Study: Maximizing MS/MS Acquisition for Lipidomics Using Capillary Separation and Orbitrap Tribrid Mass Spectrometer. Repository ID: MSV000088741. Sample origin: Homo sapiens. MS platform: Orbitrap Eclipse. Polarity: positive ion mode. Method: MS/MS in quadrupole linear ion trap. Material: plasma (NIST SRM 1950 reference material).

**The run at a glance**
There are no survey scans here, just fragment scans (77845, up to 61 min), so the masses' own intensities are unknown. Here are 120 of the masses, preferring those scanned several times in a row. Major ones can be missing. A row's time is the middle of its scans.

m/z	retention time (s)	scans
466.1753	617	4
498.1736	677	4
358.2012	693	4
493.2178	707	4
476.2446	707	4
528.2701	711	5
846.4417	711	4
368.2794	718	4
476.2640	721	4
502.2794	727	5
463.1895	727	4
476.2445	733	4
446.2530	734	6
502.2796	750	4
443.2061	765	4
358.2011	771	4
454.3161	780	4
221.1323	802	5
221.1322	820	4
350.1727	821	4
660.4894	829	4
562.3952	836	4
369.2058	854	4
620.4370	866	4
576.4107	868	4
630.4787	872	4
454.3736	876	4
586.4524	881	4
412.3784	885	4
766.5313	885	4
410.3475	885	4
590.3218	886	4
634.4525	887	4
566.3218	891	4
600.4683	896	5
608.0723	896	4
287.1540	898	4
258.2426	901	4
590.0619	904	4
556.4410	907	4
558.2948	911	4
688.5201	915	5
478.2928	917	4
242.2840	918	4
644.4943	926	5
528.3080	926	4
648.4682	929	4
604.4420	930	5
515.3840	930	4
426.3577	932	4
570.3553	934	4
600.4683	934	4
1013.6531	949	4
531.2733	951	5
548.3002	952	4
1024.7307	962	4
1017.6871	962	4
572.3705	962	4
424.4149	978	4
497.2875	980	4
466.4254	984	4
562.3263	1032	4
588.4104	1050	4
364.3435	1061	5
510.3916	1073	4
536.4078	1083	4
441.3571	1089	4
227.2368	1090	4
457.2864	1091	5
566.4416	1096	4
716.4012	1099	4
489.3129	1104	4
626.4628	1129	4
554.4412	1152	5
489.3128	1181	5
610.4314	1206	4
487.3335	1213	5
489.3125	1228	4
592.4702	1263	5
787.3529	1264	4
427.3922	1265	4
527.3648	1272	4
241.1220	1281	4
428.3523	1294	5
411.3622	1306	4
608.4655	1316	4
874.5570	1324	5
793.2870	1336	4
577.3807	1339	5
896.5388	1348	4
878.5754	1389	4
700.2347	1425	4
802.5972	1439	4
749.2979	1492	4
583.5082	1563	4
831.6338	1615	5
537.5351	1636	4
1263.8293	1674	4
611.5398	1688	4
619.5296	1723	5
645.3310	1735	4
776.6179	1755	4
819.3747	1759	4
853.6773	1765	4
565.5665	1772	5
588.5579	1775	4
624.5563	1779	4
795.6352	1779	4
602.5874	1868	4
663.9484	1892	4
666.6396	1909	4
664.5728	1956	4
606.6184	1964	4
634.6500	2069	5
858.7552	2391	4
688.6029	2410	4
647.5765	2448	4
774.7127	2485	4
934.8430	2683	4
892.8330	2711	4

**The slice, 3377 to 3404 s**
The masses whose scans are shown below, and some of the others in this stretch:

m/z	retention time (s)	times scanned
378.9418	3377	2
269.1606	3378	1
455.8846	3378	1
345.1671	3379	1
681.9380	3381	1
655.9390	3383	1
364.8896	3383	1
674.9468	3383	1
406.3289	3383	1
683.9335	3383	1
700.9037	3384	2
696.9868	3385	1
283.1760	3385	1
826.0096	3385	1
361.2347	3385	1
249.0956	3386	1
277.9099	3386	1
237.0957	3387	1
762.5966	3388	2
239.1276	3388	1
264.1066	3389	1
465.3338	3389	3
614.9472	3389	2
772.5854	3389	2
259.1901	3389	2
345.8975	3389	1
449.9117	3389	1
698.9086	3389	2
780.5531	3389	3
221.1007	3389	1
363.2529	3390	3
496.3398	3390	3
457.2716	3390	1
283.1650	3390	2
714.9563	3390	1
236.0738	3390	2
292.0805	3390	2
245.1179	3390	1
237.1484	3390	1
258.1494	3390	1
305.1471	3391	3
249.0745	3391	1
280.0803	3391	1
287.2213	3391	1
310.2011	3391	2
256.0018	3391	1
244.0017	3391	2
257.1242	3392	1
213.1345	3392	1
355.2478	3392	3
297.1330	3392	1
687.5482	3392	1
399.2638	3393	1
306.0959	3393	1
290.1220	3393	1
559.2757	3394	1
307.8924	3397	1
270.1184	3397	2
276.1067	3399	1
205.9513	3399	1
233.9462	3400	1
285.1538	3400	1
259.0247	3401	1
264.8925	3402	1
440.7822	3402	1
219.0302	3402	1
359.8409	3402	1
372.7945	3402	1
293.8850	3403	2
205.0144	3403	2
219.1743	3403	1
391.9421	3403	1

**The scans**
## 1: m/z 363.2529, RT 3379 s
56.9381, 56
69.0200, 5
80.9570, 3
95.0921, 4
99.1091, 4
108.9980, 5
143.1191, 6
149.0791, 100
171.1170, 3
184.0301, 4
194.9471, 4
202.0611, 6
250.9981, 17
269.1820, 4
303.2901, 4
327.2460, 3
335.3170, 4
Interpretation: Tentative composition C22H35O4+. Some main peaks are unassigned, so the spectrum may be mixed.

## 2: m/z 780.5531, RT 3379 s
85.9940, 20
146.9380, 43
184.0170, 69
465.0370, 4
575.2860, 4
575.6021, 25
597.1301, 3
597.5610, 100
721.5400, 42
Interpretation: Tentative composition C44H79NO8P+. This scan alone may not settle the call.

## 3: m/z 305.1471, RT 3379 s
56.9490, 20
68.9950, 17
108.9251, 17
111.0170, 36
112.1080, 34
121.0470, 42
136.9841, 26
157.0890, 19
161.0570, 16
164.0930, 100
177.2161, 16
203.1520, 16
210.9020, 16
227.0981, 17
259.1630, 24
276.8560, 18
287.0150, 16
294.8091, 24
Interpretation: Tentative composition C14H22N2NaO4+. This ion alone may not settle the call.

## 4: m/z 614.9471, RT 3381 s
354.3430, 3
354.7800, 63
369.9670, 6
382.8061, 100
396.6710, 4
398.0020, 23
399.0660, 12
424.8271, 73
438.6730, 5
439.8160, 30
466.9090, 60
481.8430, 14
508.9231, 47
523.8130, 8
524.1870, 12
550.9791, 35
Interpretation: Likely inorganic or metal-containing ion. Estimated probability 0.65.

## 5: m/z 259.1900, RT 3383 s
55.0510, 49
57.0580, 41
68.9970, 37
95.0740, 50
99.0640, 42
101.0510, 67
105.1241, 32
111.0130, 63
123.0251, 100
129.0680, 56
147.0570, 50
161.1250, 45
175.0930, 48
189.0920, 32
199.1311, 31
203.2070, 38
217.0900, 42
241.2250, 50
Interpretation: No annotation.

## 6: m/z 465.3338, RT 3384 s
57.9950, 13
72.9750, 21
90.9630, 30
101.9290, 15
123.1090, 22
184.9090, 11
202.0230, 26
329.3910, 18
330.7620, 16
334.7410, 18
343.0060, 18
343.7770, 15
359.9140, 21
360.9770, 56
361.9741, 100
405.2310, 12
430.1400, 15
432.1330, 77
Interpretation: Tentative composition C26H50KO4+. This ion alone may not settle the call. Some main peaks are unassigned, so the spectrum may be mixed.

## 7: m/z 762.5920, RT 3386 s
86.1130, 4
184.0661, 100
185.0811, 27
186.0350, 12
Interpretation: Tentative composition C42H83NO8P+. What was isolated is the M+2 isotope of that ion.

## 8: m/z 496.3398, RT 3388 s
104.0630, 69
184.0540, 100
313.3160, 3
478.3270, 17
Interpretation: Tentative composition C24H51NO7P+. This scan alone may not settle the call.

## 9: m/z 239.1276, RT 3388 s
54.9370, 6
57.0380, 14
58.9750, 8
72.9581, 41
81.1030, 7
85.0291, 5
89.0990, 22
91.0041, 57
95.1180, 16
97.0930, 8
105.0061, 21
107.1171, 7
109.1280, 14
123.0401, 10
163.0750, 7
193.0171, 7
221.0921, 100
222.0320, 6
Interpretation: Tentative composition C13H19O4+. This scan alone may not settle the call. Some main peaks are unassigned, so the spectrum may be mixed.

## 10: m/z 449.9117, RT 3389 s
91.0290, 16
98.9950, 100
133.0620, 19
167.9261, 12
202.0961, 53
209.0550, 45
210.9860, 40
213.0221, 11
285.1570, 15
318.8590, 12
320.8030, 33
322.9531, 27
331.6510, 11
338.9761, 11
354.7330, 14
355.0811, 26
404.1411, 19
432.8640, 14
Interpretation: No annotation.

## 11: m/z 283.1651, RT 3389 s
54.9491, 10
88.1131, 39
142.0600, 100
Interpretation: Tentative composition C14H23N2O4+. This scan alone may not settle the call. Some main peaks are unassigned, so the spectrum may be mixed.

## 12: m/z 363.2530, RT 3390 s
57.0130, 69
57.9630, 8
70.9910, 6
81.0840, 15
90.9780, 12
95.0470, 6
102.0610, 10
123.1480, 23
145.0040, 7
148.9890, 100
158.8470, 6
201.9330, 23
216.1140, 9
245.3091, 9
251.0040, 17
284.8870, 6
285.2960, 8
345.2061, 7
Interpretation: Tentative composition C22H35O4+. Some main peaks are unassigned, so the spectrum may be mixed.

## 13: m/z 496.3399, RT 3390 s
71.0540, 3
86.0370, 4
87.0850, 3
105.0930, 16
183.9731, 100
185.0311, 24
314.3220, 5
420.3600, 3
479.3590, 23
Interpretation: Tentative composition C24H51NO7P+. Some main peaks are unassigned, so the spectrum may be mixed.

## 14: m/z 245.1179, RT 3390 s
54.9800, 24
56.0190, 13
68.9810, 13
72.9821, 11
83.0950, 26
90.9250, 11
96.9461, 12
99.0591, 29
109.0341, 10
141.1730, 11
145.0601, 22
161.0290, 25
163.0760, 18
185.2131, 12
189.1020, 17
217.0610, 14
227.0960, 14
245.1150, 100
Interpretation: Precursor loses C6H10O4 to 99.0591.

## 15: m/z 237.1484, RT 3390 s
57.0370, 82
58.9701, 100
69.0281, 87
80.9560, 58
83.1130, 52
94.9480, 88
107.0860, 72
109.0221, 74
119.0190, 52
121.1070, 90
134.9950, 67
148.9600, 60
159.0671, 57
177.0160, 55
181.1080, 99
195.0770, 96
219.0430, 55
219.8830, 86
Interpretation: Tentative composition C14H21O3+. Some main peaks are unassigned, so the spectrum may be mixed.

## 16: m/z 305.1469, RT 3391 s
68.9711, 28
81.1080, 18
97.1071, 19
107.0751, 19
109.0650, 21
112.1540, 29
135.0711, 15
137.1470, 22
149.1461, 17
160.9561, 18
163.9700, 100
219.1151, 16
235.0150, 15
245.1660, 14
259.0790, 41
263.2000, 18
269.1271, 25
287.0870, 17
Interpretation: Tentative composition C14H22N2NaO4+. This ion alone may not settle the call. Some main peaks are unassigned, so the spectrum may be mixed.

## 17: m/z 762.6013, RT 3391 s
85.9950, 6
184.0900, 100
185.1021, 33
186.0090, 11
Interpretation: Tentative composition C42H85NO8P+.

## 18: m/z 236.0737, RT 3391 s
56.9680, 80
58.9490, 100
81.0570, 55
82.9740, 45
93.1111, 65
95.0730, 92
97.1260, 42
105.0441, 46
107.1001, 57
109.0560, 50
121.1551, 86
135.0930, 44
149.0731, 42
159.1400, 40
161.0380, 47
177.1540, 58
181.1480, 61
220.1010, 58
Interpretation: No confident match or formula.

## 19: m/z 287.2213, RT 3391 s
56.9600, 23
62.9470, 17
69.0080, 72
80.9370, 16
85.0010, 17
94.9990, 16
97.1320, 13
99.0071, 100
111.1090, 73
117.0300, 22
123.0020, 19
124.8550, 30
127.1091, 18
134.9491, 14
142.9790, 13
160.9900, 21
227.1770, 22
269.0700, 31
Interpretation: Tentative composition C16H31O4+. Some main peaks are unassigned, so the spectrum may be mixed.

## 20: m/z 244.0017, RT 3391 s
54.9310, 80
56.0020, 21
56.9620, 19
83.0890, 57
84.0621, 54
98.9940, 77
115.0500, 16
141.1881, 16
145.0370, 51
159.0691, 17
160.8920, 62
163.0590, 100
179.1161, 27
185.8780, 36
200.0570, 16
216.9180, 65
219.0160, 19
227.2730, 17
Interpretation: Unknown.

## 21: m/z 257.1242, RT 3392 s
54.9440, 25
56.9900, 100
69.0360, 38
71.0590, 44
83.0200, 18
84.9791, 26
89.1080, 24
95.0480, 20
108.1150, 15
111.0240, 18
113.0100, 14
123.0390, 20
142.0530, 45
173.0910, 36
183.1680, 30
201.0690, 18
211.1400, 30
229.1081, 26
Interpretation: Unknown.

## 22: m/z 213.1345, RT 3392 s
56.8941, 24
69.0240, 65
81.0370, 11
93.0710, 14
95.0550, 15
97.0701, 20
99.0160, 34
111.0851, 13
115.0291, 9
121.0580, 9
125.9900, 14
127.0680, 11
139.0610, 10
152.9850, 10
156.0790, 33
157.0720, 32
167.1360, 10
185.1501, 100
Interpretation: Precursor loses C4H8 to 157.0720.

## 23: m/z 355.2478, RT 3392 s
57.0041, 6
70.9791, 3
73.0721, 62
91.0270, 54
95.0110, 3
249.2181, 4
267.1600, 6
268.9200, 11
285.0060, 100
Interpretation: Likely siloxane background ion. This scan alone may not settle the call. Estimated probability 0.93.

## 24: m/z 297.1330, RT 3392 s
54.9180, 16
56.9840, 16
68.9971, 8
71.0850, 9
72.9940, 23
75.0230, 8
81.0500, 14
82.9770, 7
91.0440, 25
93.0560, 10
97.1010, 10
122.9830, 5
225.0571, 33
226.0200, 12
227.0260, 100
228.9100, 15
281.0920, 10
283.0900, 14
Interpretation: Unknown.

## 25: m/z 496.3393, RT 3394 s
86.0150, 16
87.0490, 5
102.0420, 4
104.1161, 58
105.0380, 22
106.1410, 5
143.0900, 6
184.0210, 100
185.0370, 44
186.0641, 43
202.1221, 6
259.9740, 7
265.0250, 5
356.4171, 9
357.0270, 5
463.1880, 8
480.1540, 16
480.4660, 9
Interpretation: Tentative composition C24H51NO7P+. This scan alone may not settle the call. Some main peaks are unassigned, so the spectrum may be mixed.

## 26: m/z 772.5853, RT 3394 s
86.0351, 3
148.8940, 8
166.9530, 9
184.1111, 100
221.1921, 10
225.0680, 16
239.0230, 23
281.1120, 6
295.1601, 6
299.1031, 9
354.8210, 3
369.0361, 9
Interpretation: Tentative composition C43H83NO8P+. Estimated probability 0.79. Likely class: Glycerophospholipids.
Peak assignments:
- 299.1031: C14H20O5P+
- 184.1111: C13H14N+

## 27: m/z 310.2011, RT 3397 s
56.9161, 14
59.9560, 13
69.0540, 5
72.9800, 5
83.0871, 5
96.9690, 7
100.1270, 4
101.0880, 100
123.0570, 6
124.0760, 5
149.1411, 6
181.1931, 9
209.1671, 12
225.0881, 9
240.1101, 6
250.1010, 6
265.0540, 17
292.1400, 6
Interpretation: Tentative composition C17H28NO4+. Some main peaks are unassigned, so the spectrum may be mixed.

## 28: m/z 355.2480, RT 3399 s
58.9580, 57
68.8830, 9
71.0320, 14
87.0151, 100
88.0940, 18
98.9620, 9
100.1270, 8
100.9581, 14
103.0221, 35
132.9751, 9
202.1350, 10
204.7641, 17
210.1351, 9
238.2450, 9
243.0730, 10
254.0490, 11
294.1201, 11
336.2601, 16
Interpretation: Likely siloxane background ion. This scan alone may not settle the call. Estimated probability 0.93.

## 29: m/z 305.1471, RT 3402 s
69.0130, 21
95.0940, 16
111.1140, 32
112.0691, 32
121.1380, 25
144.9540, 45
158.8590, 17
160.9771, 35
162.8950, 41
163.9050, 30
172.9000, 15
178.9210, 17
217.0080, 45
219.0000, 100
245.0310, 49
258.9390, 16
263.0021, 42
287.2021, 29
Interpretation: Tentative composition C14H22N2NaO4+. This ion alone may not settle the call. Some main peaks are unassigned, so the spectrum may be mixed.

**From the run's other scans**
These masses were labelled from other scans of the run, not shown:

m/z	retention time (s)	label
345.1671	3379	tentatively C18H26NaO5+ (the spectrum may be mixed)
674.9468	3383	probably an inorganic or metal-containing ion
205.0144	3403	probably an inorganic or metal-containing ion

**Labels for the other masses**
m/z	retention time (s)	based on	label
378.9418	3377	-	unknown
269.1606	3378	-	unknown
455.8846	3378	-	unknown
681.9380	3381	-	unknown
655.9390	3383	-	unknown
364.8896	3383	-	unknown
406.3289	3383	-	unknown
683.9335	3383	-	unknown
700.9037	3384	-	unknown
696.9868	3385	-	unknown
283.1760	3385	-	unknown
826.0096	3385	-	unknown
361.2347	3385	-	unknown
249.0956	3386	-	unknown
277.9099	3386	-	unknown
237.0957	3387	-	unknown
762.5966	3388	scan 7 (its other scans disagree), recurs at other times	perhaps an isotope peak of C42H83NO8P+ (perhaps background, or a peak's tail)
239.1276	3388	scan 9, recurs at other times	tentatively C13H19O4+ (the spectrum may be mixed) (perhaps background, or a peak's tail)
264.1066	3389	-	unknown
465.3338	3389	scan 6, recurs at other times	tentatively C26H50KO4+ (the spectrum may be mixed) (perhaps background, or a peak's tail)
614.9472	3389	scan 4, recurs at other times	probably an inorganic or metal-containing ion (perhaps background, or a peak's tail)
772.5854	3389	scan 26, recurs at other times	tentatively C43H83NO8P+ (perhaps background, or a peak's tail)
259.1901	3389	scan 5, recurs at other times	unknown (perhaps background, or a peak's tail)
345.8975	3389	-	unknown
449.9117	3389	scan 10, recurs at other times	unknown (perhaps background, or a peak's tail)
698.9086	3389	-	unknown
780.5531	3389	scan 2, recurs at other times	tentatively C44H79NO8P+ (perhaps background, or a peak's tail)
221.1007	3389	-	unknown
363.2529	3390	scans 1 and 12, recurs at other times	tentatively C22H35O4+ (the spectrum may be mixed) (perhaps background, or a peak's tail)
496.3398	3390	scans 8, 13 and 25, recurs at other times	tentatively C24H51NO7P+ (perhaps background, or a peak's tail)
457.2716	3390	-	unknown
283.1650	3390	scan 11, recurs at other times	tentatively C14H23N2O4+ (the spectrum may be mixed) (perhaps background, or a peak's tail)
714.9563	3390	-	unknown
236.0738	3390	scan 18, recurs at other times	unknown (perhaps background, or a peak's tail)
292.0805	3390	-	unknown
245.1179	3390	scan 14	unknown
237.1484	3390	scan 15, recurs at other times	tentatively C14H21O3+ (the spectrum may be mixed) (perhaps background, or a peak's tail)
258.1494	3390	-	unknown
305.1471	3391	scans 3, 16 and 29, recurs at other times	tentatively C14H22N2NaO4+ (perhaps background, or a peak's tail)
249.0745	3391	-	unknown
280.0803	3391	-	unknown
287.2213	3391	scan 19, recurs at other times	tentatively C16H31O4+ (the spectrum may be mixed) (perhaps background, or a peak's tail)
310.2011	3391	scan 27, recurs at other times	tentatively C17H28NO4+ (the spectrum may be mixed) (perhaps background, or a peak's tail)
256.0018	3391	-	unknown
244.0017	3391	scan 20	unknown
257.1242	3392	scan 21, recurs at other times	unknown (perhaps background, or a peak's tail)
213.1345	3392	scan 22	unknown
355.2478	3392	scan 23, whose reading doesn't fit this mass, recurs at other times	unknown (perhaps background, or a peak's tail)
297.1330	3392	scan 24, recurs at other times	unknown (perhaps background, or a peak's tail)
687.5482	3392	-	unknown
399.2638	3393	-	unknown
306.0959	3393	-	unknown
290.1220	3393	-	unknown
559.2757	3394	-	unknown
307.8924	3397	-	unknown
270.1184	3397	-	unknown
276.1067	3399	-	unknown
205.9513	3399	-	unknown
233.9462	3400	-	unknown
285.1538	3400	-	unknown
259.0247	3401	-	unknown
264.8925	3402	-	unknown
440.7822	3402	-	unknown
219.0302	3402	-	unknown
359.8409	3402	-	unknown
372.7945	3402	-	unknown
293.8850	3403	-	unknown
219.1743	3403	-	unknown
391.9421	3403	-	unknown